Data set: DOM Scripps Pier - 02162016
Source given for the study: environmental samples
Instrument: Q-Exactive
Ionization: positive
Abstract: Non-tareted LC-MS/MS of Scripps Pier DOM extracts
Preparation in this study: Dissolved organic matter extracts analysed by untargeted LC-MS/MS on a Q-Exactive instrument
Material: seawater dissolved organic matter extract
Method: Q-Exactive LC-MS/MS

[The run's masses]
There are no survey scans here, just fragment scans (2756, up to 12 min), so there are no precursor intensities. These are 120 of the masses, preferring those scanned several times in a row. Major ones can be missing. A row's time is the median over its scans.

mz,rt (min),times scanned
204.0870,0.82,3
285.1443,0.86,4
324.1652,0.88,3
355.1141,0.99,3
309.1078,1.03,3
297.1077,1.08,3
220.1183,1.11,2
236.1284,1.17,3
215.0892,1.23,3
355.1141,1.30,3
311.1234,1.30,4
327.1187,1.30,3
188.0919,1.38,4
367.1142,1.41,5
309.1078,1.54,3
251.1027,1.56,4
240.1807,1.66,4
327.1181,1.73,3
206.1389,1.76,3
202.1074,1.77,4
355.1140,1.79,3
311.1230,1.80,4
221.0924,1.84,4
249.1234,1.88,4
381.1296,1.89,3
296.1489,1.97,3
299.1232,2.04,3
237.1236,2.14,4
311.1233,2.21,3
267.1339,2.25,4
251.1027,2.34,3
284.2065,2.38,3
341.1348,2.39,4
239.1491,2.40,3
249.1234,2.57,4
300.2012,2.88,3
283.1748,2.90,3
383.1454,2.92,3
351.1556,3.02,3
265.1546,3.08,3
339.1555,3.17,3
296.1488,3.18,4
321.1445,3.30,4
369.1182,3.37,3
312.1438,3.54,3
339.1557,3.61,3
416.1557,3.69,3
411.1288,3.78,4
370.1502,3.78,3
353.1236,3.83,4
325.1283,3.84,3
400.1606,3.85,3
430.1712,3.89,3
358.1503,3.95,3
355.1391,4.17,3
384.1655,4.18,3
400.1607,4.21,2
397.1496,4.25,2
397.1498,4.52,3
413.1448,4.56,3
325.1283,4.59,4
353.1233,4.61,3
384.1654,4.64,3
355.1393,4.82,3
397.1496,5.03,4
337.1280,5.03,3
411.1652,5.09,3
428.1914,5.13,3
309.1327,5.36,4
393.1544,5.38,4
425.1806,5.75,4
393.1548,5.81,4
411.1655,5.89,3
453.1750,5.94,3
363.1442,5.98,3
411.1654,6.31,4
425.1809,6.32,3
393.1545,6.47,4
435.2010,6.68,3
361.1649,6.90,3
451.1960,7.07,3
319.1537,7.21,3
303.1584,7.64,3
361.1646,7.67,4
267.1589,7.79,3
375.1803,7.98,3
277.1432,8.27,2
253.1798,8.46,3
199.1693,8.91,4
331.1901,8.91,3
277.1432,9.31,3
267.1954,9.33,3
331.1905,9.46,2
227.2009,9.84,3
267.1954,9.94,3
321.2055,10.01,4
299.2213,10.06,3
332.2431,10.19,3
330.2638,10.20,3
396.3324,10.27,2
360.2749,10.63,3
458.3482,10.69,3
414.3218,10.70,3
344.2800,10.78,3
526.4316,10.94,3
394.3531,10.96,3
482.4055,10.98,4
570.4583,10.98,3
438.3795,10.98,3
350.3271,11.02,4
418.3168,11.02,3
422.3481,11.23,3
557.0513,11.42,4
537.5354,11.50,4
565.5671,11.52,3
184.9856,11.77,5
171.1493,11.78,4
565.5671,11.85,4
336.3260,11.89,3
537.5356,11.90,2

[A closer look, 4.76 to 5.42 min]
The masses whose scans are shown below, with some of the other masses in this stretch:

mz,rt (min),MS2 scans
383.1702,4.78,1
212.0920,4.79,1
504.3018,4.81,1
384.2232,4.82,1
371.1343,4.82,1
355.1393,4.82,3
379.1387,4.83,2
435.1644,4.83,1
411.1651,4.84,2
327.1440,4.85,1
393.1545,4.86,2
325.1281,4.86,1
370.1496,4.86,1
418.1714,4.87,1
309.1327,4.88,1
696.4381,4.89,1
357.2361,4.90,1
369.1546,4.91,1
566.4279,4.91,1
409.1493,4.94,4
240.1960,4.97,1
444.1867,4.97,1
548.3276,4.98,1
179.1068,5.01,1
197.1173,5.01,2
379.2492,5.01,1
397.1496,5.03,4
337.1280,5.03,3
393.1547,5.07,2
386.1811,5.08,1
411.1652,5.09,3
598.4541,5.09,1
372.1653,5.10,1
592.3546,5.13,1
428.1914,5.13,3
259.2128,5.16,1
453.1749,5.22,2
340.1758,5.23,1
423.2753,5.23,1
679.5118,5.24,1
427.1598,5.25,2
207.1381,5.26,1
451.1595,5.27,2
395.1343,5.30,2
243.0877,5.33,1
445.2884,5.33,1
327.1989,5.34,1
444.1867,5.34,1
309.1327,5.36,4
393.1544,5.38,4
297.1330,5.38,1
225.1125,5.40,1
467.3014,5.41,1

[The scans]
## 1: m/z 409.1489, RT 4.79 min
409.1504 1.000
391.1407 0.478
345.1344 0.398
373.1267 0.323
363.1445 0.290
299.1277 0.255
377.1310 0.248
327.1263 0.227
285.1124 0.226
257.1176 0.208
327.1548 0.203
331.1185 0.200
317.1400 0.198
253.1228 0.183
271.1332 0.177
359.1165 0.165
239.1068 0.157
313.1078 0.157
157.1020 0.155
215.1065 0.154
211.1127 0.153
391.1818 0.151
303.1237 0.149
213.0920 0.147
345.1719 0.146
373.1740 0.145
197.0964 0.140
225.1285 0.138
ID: C20H25O9+; most likely C20H24O9 as [M+H]+. No structure assigned. (p = 0.92).
Possible structures for C20H24O9 [M+H]+ (probability):
- 0.10 Eurycomanone, C=C1C(O)C2(O)OCC34C(CC5C(C)=CC(=O)C(O)C5(C)C23)OC(=O)C(O)C14O
- 0.08 CC1C(=O)OC2C(O)C34C5CC(C(C)(C)C)C36CC(=O)OC6OC4(C(=O)O5)C12O
- 0.03 CC1=CC(=O)C(O)C2(C)C1CC1OC(=O)C(O)C3(O)C(C)C4(O)C(=O)OCC13C42
- 0.79 other
Annotated peaks:
- m/z 157.1020 C12H13+
- m/z 197.0964 C14H13O+
- m/z 211.1127 C15H15O+ (C5H10O8 lost)
- m/z 213.0920 C14H13O2+ (C6H12O7 lost)
- m/z 215.1065 C14H15O2+ (C6H10O7 lost)
- m/z 225.1285 C16H17O+ (C4H8O8 lost)
- m/z 239.1068 C16H15O2+ (C4H10O7 lost)
- m/z 253.1228 C17H17O2+ (C3H8O7 lost)
- m/z 257.1176 C16H17O3+ (C4H8O6 lost)
- m/z 271.1332 C17H19O3+ (C3H6O6 lost)
- m/z 285.1124 C17H17O4+ (C3H8O5 lost)
- m/z 299.1277 C18H19O4+ (C2H6O5 lost)
- m/z 303.1237 C17H19O5+ (C3H6O4 lost)
- m/z 313.1078 C18H17O5+
- m/z 317.1400 C18H21O5+ (C2H4O4 lost)
- m/z 331.1185 C18H19O6+ (C2H6O3 lost)
- m/z 345.1344 C19H21O6+ (CH2O2 + H2O lost)
- m/z 363.1445 C19H23O7+ (CH2O2 lost)
- m/z 391.1407 C20H23O8+ (H2O lost)
- m/z 409.1504 precursor

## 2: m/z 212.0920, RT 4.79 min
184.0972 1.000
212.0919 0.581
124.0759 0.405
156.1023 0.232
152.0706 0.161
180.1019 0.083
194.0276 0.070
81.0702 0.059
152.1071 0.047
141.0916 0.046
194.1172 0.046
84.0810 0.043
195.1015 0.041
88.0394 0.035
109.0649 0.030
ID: Ion formula C10H14NO4+; adduct and structure open. (p = 0.99).
Annotated peaks:
- m/z 81.0702 C6H9+ (C4H5NO4 lost)
- m/z 84.0810 C5H10N+ (C5H4O4 lost)
- m/z 124.0759 C7H10NO+ (C3H4O3 lost)
- m/z 141.0916 C8H13O2+ (C2HNO2 lost)
- m/z 152.0706 C8H10NO2+ (C2H4O2 lost)
- m/z 156.1023 C8H14NO2+ (C2O2 lost)
- m/z 184.0972 C9H14NO3+ (CO lost)
- m/z 212.0919 precursor

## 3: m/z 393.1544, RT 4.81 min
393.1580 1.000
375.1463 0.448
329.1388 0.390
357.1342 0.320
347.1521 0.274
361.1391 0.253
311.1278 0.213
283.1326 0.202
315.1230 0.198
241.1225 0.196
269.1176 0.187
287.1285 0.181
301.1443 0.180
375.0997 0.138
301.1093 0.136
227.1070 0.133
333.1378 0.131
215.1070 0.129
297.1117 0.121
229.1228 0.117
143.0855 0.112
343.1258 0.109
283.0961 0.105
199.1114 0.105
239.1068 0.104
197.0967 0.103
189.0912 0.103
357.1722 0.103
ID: Neutral losses: 2 H2O to 357.1342, CH2O2 + H2O to 329.1388. Fragments with one fitting formula: 143.0855 C11H11+.

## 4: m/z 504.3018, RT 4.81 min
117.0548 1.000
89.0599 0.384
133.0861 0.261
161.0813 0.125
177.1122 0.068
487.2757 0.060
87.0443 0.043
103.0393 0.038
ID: Likely COC(=O)COCCOCCOCCOCCOCCOCCOCCOCCOCCO (C21H42O12, [M+NH4]+). (p = 0.78). Likely class: Carboxylic acids and derivatives.
Possible structures for C21H42O12 [M+NH4]+ (probability):
- 0.78 COC(=O)COCCOCCOCCOCCOCCOCCOCCOCCOCCO
- 0.22 other
Annotated peaks:
- m/z 87.0443 C4H7O2+
- m/z 89.0599 C4H9O2+ (*CCOCCO)
- m/z 117.0548 C5H9O3+
- m/z 133.0861 C6H13O3+ (*CCOCCOCCO)
- m/z 161.0813 C7H13O4+
- m/z 177.1122 C8H17O4+ (*CCOCCOCCOCCO)
- m/z 487.2757 C21H43O12+ (NH3 lost)

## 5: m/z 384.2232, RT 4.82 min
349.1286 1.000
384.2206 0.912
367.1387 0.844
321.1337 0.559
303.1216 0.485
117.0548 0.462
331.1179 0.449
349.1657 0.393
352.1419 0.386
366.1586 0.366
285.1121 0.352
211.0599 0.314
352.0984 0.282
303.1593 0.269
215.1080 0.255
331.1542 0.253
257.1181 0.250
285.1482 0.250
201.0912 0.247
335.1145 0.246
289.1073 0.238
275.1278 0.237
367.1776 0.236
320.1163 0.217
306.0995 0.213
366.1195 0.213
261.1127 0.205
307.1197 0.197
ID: Fragments with one fitting formula: 117.0548 C5H9O3+.

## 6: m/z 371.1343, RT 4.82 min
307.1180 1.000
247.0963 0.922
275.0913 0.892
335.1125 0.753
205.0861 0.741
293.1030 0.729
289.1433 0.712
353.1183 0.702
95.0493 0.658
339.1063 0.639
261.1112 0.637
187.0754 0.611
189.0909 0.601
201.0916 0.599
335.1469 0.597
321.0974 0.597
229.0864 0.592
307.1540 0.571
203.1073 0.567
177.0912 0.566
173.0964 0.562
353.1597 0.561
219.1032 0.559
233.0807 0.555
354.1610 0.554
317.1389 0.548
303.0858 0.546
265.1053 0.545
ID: C17H23O9+; most likely C17H22O9 as [M+H]+. No structure assigned. (p = 0.83).
Annotated peaks:
- m/z 95.0493 C6H7O+
- m/z 173.0964 C12H13O+ (C5H10O8 lost)
- m/z 177.0912 C11H13O2+ (C6H10O7 lost)
- m/z 187.0754 C12H11O2+ (C5H12O7 lost)
- m/z 189.0909 C12H13O2+ (C5H10O7 lost)
- m/z 201.0916 C13H13O2+ (C4H10O7 lost)
- m/z 203.1073 C13H15O2+ (C4H8O7 lost)
- m/z 205.0861 C12H13O3+ (C5H10O6 lost)
- m/z 229.0864 C14H13O3+
- m/z 233.0807 C13H13O4+ (C4H10O5 lost)
- m/z 247.0963 C14H15O4+ (C3H8O5 lost)
- m/z 275.0913 C15H15O5+
- m/z 293.1030 C15H17O6+ (C2H6O3 lost)
- m/z 303.0858 C16H15O6+
- m/z 307.1180 C16H19O6+ (CH2O2 + H2O lost)
- m/z 321.0974 C16H17O7+
- m/z 335.1125 C17H19O7+ (2 H2O lost)

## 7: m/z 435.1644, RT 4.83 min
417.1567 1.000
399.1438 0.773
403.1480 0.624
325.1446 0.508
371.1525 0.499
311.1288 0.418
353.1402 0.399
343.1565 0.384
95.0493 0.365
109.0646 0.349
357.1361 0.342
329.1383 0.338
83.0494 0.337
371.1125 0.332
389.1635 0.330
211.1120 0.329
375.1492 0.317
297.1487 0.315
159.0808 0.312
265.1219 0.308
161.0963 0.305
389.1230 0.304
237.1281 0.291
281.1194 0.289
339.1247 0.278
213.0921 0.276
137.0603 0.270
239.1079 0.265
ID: C22H27O9+; most likely C22H26O9 as [M+H]+. No structure assigned. (p = 0.89). Likely class: Prenol lipids.
Annotated peaks:
- m/z 83.0494 C5H7O+
- m/z 95.0493 C6H7O+
- m/z 109.0646 C7H9O+
- m/z 137.0603 C8H9O2+
- m/z 159.0808 C11H11O+
- m/z 161.0963 C11H13O+
- m/z 211.1120 C15H15O+
- m/z 213.0921 C14H13O2+
- m/z 237.1281 C17H17O+ (C5H10O8 lost)
- m/z 239.1079 C16H15O2+ (C6H12O7 lost)
- m/z 265.1219 C18H17O2+ (C4H10O7 lost)
- m/z 297.1487 C19H21O3+ (C3H6O6 lost)
- m/z 311.1288 C19H19O4+ (C3H8O5 lost)
- m/z 325.1446 C20H21O4+ (C2H6O5 lost)
- m/z 329.1383 C19H21O5+ (C3H6O4 lost)
- m/z 339.1247 C20H19O5+
- m/z 353.1402 C21H21O5+
- m/z 371.1125 C20H19O7+
- m/z 389.1230 C20H21O8+ (C2H6O lost)
- m/z 399.1438 C22H23O7+ (2 H2O lost)
- m/z 417.1567 C22H25O8+ (H2O lost)

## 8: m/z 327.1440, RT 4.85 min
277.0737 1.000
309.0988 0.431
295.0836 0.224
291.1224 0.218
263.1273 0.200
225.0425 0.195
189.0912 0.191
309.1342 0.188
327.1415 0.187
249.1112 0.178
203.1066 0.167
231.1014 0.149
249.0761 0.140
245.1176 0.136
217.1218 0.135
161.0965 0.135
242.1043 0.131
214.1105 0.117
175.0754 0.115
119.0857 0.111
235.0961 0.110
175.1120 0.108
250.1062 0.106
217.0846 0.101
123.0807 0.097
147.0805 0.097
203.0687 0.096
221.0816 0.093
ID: C16H23O7+; most likely C16H22O7 as [M+H]+. No structure assigned.

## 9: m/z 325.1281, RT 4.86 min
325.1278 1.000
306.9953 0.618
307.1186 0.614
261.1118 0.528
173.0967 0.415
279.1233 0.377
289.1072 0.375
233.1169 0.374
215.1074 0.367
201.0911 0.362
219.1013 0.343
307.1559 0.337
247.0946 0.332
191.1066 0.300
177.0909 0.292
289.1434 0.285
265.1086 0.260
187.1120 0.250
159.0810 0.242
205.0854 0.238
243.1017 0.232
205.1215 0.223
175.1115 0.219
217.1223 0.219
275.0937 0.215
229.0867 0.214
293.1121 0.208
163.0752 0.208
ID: C16H21O7+; most likely C16H20O7 as [M+H]+. No structure assigned. (p = 0.83).
Annotated peaks:
- m/z 159.0810 C11H11O+ (C5H10O6 lost)
- m/z 163.0752 C10H11O2+ (C6H10O5 lost)
- m/z 173.0967 C12H13O+ (C4H8O6 lost)
- m/z 175.1115 C12H15O+ (C4H6O6 lost)
- m/z 177.0909 C11H13O2+ (C5H8O5 lost)
- m/z 187.1120 C13H15O+ (C3H6O6 lost)
- m/z 191.1066 C12H15O2+ (C4H6O5 lost)
- m/z 201.0911 C13H13O2+ (C3H8O5 lost)
- m/z 205.0854 C12H13O3+ (C4H8O4 lost)
- m/z 215.1074 C14H15O2+ (C2H6O5 lost)
- m/z 217.1223 C14H17O2+ (C2H4O5 lost)
- m/z 219.1013 C13H15O3+ (C3H6O4 lost)
- m/z 229.0867 C14H13O3+
- m/z 233.1169 C14H17O3+ (C2H4O4 lost)
- m/z 243.1017 C15H15O3+
- m/z 261.1118 C15H17O4+ (CH2O2 + H2O lost)
- m/z 265.1086 C14H17O5+ (C2H4O2 lost)
- m/z 279.1233 C15H19O5+ (CH2O2 lost)
- m/z 289.1072 C16H17O5+ (2 H2O lost)
- m/z 307.1186 C16H19O6+ (H2O lost)
- m/z 325.1278 precursor

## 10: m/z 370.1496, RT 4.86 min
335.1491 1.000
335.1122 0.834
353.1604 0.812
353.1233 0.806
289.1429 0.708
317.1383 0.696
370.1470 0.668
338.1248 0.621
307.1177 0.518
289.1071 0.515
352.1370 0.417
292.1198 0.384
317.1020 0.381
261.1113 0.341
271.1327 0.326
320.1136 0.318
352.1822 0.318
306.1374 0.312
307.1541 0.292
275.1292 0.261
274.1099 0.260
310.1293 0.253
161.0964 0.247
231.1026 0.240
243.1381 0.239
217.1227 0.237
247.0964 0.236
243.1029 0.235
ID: Neutral losses: NH3 to 353.1233, CH4O to 338.1248, H2O + NH3 to 335.1122, C2H4O2 to 310.1293.

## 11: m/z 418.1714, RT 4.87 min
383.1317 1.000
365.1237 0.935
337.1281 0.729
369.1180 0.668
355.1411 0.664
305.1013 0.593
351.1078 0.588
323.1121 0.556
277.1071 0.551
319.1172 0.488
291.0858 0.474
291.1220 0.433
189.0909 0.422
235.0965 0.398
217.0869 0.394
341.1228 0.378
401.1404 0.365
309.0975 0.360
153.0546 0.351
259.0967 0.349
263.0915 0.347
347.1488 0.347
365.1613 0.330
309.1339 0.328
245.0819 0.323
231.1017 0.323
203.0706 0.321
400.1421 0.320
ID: C18H28NO10+; most likely C18H24O10 as [M+NH4]+. No structure assigned. (p = 0.91).
Annotated peaks:
- m/z 153.0546 C8H9O3+
- m/z 189.0909 C12H13O2+
- m/z 203.0706 C12H11O3+
- m/z 217.0869 C13H13O3+
- m/z 235.0965 C13H15O4+ (C5H13NO6 lost)
- m/z 259.0967 C15H15O4+
- m/z 277.1071 C15H17O5+
- m/z 291.0858 C15H15O6+
- m/z 291.1220 C16H19O5+
- m/z 305.1013 C16H17O6+
- m/z 309.0975 C15H17O7+
- m/z 309.1339 C16H21O6+ (C2H7NO4 lost)
- m/z 319.1172 C17H19O6+
- m/z 323.1121 C16H19O7+
- m/z 337.1281 C17H21O7+
- m/z 341.1228 C16H21O8+ (C2H7NO2 lost)
- m/z 351.1078 C17H19O8+
- m/z 365.1237 C18H21O8+ (2 H2O + NH3 lost)
- m/z 369.1180 C17H21O9+

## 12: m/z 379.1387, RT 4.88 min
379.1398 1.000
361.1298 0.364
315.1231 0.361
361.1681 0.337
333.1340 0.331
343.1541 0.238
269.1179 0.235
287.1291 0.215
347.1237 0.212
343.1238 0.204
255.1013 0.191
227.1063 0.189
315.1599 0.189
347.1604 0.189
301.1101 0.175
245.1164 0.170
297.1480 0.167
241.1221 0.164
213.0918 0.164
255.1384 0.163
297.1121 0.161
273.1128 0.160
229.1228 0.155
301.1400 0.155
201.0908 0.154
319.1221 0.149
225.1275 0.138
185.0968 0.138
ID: Ion formula C19H23O8+; adduct and structure open. (p = 0.98).
Annotated peaks:
- m/z 185.0968 C13H13O+ (C6H10O7 lost)
- m/z 201.0908 C13H13O2+ (C6H10O6 lost)
- m/z 213.0918 C14H13O2+ (C5H10O6 lost)
- m/z 225.1275 C16H17O+ (C3H6O7 lost)
- m/z 227.1063 C15H15O2+ (C4H8O6 lost)
- m/z 229.1228 C15H17O2+ (C4H6O6 lost)
- m/z 241.1221 C16H17O2+ (C3H6O6 lost)
- m/z 255.1013 C16H15O3+ (C3H8O5 lost)
- m/z 255.1384 C17H19O2+ (C2H4O6 lost)
- m/z 269.1179 C17H17O3+ (C2H6O5 lost)
- m/z 273.1128 C16H17O4+ (C3H6O4 lost)
- m/z 287.1291 C17H19O4+ (C2H4O4 lost)
- m/z 297.1121 C18H17O4+
- m/z 315.1231 C18H19O5+ (CH2O2 + H2O lost)
- m/z 333.1340 C18H21O6+ (CH2O2 lost)
- m/z 361.1298 C19H21O7+ (H2O lost)
- m/z 379.1398 precursor

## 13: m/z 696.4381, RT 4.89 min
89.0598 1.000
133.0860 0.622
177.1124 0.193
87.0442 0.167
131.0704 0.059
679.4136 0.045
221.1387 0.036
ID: Likely HO-PEG15-OH, OCCOCCOCCOCCOCCOCCOCCOCCOCCOCCOCCOCCOCCOCCOCCO (C30H62O16, [M+NH4]+). (p = 0.89). Likely class: Organooxygen compounds.
Possible structures for C30H62O16 [M+NH4]+ (probability):
- 0.89 HO-PEG15-OH, OCCOCCOCCOCCOCCOCCOCCOCCOCCOCCOCCOCCOCCOCCOCCO
- 0.11 other
Annotated peaks:
- m/z 87.0442 C4H7O2+
- m/z 89.0598 C4H9O2+ (*CCOCCO)
- m/z 131.0704 C6H11O3+
- m/z 133.0860 C6H13O3+ (*CCOCCOCCO)
- m/z 177.1124 C8H17O4+ (*CCOCCOCCOCCO)
- m/z 679.4136 C30H63O16+ (NH3 lost)

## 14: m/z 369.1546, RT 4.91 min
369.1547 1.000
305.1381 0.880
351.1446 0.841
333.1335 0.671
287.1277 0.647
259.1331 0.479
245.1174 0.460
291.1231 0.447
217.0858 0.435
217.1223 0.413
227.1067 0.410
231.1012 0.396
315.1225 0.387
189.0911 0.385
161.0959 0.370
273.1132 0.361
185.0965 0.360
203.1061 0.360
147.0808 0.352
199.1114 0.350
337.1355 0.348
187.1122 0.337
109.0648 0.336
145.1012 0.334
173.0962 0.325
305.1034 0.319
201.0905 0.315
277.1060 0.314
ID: C18H25O8+; most likely C18H24O8 as [M+H]+. No structure assigned. (p = 0.86).
Annotated peaks:
- m/z 109.0648 C7H9O+
- m/z 145.1012 C11H13+
- m/z 147.0808 C10H11O+
- m/z 161.0959 C11H13O+
- m/z 173.0962 C12H13O+ (C6H12O7 lost)
- m/z 185.0965 C13H13O+ (C5H12O7 lost)
- m/z 187.1122 C13H15O+ (C5H10O7 lost)
- m/z 189.0911 C12H13O2+ (C6H12O6 lost)
- m/z 199.1114 C14H15O+ (C4H10O7 lost)
- m/z 201.0905 C13H13O2+ (C5H12O6 lost)
- m/z 203.1061 C13H15O2+ (C5H10O6 lost)
- m/z 217.0858 C13H13O3+ (C5H12O5 lost)
- m/z 217.1223 C14H17O2+ (C4H8O6 lost)
- m/z 227.1067 C15H15O2+
- m/z 231.1012 C14H15O3+ (C4H10O5 lost)
- m/z 245.1174 C15H17O3+ (C3H8O5 lost)
- m/z 259.1331 C16H19O3+ (C2H6O5 lost)
- m/z 273.1132 C16H17O4+
- m/z 287.1277 C17H19O4+
- m/z 291.1231 C16H19O5+ (C2H6O3 lost)
- m/z 305.1034 C16H17O6+
- m/z 305.1381 C17H21O5+ (CH2O2 + H2O lost)
- m/z 315.1225 C18H19O5+ (3 H2O lost)
- m/z 333.1335 C18H21O6+ (2 H2O lost)
- m/z 351.1446 C18H23O7+ (H2O lost)
- m/z 369.1547 precursor

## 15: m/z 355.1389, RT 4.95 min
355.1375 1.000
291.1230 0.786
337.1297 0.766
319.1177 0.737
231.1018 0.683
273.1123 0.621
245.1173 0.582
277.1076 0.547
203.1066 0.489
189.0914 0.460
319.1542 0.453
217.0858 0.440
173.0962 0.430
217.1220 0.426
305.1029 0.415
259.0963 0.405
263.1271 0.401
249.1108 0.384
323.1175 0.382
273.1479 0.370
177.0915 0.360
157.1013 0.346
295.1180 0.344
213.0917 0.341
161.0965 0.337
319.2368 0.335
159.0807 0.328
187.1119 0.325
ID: C17H23O8+; most likely C17H22O8 as [M+H]+. No structure assigned. (p = 0.96).
Annotated peaks:
- m/z 157.1013 C12H13+ (C5H10O8 lost)
- m/z 159.0807 C11H11O+ (C6H12O7 lost)
- m/z 161.0965 C11H13O+ (C6H10O7 lost)
- m/z 173.0962 C12H13O+ (C5H10O7 lost)
- m/z 177.0915 C11H13O2+ (C6H10O6 lost)
- m/z 187.1119 C13H15O+ (C4H8O7 lost)
- m/z 189.0914 C12H13O2+ (C5H10O6 lost)
- m/z 203.1066 C13H15O2+ (C4H8O6 lost)
- m/z 213.0917 C14H13O2+
- m/z 217.0858 C13H13O3+ (C4H10O5 lost)
- m/z 217.1220 C14H17O2+ (C3H6O6 lost)
- m/z 231.1018 C14H15O3+ (C3H8O5 lost)
- m/z 245.1173 C15H17O3+ (C2H6O5 lost)
- m/z 259.0963 C15H15O4+
- m/z 263.1271 C15H19O4+ (C2H4O4 lost)
- m/z 273.1123 C16H17O4+
- m/z 277.1076 C15H17O5+ (C2H6O3 lost)
- m/z 291.1230 C16H19O5+ (CH2O2 + H2O lost)
- m/z 295.1180 C15H19O6+ (C2H4O2 lost)
- m/z 305.1029 C16H17O6+
- m/z 319.1177 C17H19O6+ (2 H2O lost)
- m/z 337.1297 C17H21O7+ (H2O lost)
- m/z 355.1375 precursor

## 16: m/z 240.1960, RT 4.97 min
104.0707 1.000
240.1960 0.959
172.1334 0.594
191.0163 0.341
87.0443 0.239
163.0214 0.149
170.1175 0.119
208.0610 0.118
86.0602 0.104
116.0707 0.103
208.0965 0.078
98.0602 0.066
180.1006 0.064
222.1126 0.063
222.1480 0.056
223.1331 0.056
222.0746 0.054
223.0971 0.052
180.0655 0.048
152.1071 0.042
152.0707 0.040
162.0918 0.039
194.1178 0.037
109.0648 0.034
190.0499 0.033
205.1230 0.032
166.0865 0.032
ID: C14H26NO2+; most likely C14H25NO2 as [M+H]+. No structure assigned. (p = 0.88).
Possible structures for C14H25NO2 [M+H]+ (probability):
- 0.11 CC(C)=CCN(CC=C(C)C)CCCC(=O)O (in silico)
- 0.89 other
Annotated peaks:
- m/z 86.0602 C4H8NO+ (C10H18O lost)
- m/z 87.0443 C4H7O2+ (C10H19N lost)
- m/z 98.0602 C5H8NO+ (C9H18O lost)
- m/z 104.0707 C4H10NO2+ (C10H16 lost)
- m/z 116.0707 C5H10NO2+ (C9H16 lost)
- m/z 152.1071 C9H14NO+ (C5H12O lost)
- m/z 170.1175 C9H16NO2+ (C5H10 lost)
- m/z 172.1334 C9H18NO2+ (C5H8 lost)
- m/z 240.1960 precursor

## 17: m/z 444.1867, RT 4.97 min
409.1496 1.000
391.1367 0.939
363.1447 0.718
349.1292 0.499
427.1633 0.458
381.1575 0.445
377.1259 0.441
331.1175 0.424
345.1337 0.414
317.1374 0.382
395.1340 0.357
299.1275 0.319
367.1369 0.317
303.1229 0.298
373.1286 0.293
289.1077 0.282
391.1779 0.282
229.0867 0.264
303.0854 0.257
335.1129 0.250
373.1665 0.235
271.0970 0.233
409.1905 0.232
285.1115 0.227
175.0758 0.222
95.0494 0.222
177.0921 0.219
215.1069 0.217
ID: C20H30NO10+; most likely C20H26O10 as [M+NH4]+. No structure assigned. (p = 0.95).
Annotated peaks:
- m/z 95.0494 C6H7O+
- m/z 175.0758 C11H11O2+
- m/z 177.0921 C11H13O2+
- m/z 215.1069 C14H15O2+
- m/z 229.0867 C14H13O3+
- m/z 285.1115 C17H17O4+
- m/z 299.1275 C18H19O4+
- m/z 303.1229 C17H19O5+
- m/z 331.1175 C18H19O6+
- m/z 335.1129 C17H19O7+
- m/z 345.1337 C19H21O6+
- m/z 349.1292 C18H21O7+
- m/z 363.1447 C19H23O7+
- m/z 373.1286 C20H21O7+
- m/z 395.1340 C19H23O9+
- m/z 409.1496 C20H25O9+ (H2O + NH3 lost)

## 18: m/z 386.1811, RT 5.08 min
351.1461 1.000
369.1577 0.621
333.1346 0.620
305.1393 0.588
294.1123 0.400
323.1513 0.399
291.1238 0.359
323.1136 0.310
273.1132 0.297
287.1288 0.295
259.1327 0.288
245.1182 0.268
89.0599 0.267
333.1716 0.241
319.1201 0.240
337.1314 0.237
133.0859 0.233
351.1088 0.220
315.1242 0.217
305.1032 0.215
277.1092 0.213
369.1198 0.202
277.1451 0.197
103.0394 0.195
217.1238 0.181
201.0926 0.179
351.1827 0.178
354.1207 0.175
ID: C18H28NO8+; most likely C18H24O8 as [M+NH4]+. No structure assigned. (p = 0.95).
Annotated peaks:
- m/z 89.0599 C4H9O2+
- m/z 103.0394 C4H7O3+
- m/z 133.0859 C6H13O3+
- m/z 245.1182 C15H17O3+
- m/z 259.1327 C16H19O3+
- m/z 273.1132 C16H17O4+
- m/z 277.1451 C16H21O4+ (C2H7NO4 lost)
- m/z 287.1288 C17H19O4+
- m/z 291.1238 C16H19O5+
- m/z 305.1032 C16H17O6+
- m/z 305.1393 C17H21O5+
- m/z 315.1242 C18H19O5+
- m/z 323.1136 C16H19O7+
- m/z 333.1346 C18H21O6+ (2 H2O + NH3 lost)

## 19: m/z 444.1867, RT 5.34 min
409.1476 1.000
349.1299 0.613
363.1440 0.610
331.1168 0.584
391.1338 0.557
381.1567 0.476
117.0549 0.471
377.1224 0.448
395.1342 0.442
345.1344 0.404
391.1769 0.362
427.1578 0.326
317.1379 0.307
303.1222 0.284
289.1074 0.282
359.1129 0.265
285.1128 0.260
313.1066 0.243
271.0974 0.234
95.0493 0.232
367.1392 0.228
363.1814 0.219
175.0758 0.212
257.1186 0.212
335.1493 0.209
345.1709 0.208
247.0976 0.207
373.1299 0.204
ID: C20H30NO10+; most likely C20H26O10 as [M+NH4]+. No structure assigned. (p = 0.96).
Annotated peaks:
- m/z 95.0493 C6H7O+
- m/z 117.0549 C5H9O3+
- m/z 175.0758 C11H11O2+
- m/z 247.0976 C14H15O4+ (C6H15NO6 lost)
- m/z 285.1128 C17H17O4+
- m/z 303.1222 C17H19O5+
- m/z 313.1066 C18H17O5+
- m/z 317.1379 C18H21O5+
- m/z 331.1168 C18H19O6+
- m/z 335.1493 C18H23O6+ (C2H7NO4 lost)
- m/z 345.1344 C19H21O6+
- m/z 349.1299 C18H21O7+
- m/z 359.1129 C19H19O7+
- m/z 363.1440 C19H23O7+
- m/z 367.1392 C18H23O8+ (C2H7NO2 lost)
- m/z 373.1299 C20H21O7+
- m/z 377.1224 C19H21O8+
- m/z 395.1342 C19H23O9+

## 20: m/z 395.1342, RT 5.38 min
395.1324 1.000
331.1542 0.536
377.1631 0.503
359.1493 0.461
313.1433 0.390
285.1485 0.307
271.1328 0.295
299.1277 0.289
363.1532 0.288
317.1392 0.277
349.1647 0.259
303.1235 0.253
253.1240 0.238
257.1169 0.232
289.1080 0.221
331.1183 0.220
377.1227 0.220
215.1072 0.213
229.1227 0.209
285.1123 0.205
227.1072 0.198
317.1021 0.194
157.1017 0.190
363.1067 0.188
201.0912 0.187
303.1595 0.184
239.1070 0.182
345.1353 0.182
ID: C19H23O9+; most likely C19H22O9 as [M+H]+. No structure assigned. (p = 0.90).
Annotated peaks:
- m/z 157.1017 C12H13+
- m/z 201.0912 C13H13O2+ (C6H10O7 lost)
- m/z 215.1072 C14H15O2+ (C5H8O7 lost)
- m/z 227.1072 C15H15O2+ (C4H8O7 lost)
- m/z 229.1227 C15H17O2+ (C4H6O7 lost)
- m/z 239.1070 C16H15O2+ (C3H8O7 lost)
- m/z 257.1169 C16H17O3+ (C3H6O6 lost)
- m/z 271.1328 C17H19O3+ (C2H4O6 lost)
- m/z 285.1123 C17H17O4+ (C2H6O5 lost)
- m/z 289.1080 C16H17O5+ (C3H6O4 lost)
- m/z 299.1277 C18H19O4+ (CH4O5 lost)
- m/z 303.1235 C17H19O5+ (C2H4O4 lost)
- m/z 317.1021 C17H17O6+ (C2H6O3 lost)
- m/z 317.1392 C18H21O5+ (CH2O4 lost)
- m/z 331.1183 C18H19O6+ (CH2O2 + H2O lost)
- m/z 363.1067 C18H19O8+ (CH4O lost)
- m/z 377.1227 C19H21O8+ (H2O lost)
- m/z 395.1324 precursor

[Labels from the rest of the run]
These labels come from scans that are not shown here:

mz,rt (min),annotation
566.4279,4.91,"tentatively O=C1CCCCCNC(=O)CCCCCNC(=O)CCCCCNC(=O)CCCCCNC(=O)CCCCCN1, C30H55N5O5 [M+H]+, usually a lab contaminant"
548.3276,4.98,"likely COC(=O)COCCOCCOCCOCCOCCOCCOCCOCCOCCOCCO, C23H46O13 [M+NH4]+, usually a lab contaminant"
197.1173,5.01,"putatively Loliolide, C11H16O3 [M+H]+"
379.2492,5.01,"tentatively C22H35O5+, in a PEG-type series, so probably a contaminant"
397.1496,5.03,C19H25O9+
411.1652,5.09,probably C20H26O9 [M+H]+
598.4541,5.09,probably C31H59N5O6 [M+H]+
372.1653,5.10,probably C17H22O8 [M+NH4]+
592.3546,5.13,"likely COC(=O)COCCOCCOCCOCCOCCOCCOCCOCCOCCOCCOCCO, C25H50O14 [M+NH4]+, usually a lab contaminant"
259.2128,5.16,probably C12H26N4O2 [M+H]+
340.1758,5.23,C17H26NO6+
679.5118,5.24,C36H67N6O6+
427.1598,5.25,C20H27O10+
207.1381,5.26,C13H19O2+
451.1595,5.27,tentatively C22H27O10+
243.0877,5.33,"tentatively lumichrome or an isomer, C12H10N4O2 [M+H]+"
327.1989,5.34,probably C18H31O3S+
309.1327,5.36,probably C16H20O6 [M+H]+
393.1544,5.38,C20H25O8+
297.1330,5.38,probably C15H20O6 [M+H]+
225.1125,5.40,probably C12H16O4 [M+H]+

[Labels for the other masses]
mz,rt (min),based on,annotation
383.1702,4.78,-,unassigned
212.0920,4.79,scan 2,C10H14NO4+
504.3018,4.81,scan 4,"likely COC(=O)COCCOCCOCCOCCOCCOCCOCCOCCOCCO, C21H42O12 [M+NH4]+, usually a lab contaminant"
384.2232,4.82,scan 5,unassigned
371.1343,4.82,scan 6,probably C17H22O9 [M+H]+
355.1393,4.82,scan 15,probably C17H22O8 [M+H]+
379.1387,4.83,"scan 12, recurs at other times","C19H23O8+ (perhaps background, or a peak's tail)"
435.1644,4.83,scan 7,probably C22H26O9 [M+H]+
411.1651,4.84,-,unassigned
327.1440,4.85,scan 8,probably C16H22O7 [M+H]+
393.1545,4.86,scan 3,unassigned
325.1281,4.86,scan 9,probably C16H20O7 [M+H]+
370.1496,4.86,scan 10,unassigned
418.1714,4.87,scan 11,probably C18H24O10 [M+NH4]+
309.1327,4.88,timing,probably [M+H-H2O]+ of the molecule that gives 327.1440 (C16H22O7)
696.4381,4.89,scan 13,"likely HO-PEG15-OH, C30H62O16 [M+NH4]+, usually a lab contaminant"
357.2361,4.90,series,"likely a PEG-type polymer or detergent, in a series 44.026 Da apart in neutral mass"
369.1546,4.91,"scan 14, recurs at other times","probably C18H24O8 [M+H]+ (perhaps background, or a peak's tail)"
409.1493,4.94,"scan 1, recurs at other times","probably C20H24O9 [M+H]+ (perhaps background, or a peak's tail)"
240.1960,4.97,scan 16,probably C14H25NO2 [M+H]+
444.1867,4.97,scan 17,probably C20H26O10 [M+NH4]+
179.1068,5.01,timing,probably [M+H-H2O]+ of the molecule that gives 197.1173 (putatively Loliolide)
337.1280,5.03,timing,probably [M+H-H2O]+ of the molecule that gives 372.1653 (C17H22O8)
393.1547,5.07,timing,probably [M+H-H2O]+ of the molecule that gives 411.1652 (C20H26O9)
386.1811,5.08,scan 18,probably C18H24O8 [M+NH4]+
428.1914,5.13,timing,probably [M+NH4]+ of the molecule that gives 411.1652 (C20H26O9)
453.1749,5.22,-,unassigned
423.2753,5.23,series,"likely a PEG-type polymer or detergent, in a series 44.026 Da apart in neutral mass"
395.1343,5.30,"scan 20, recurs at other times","probably C19H22O9 [M+H]+ (perhaps background, or a peak's tail)"
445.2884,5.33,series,"likely a PEG-type polymer or detergent, in a series 44.026 Da apart in neutral mass"
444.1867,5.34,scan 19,probably C20H26O10 [M+NH4]+
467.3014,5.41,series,"likely a PEG-type polymer or detergent, in a series 44.026 Da apart in neutral mass"

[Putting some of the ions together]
- At 4.85 min, 2 masses probably come from one molecule, C16H22O7: 327.1440 [M+H]+ and 309.1327 [M+H-H2O]+.
- At 5.01 min, 2 masses probably come from one molecule, putatively Loliolide (C11H16O3): 197.1173 [M+H]+ and 179.1068 [M+H-H2O]+.
- At 5.09 min, 3 masses probably come from one molecule, C20H26O9: 411.1652 [M+H]+, 428.1914 [M+NH4]+ and 393.1547 [M+H-H2O]+.
- At 5.10 min, 2 masses probably come from one molecule, C17H22O8: 372.1653 [M+NH4]+ and 337.1280 [M+H-H2O]+.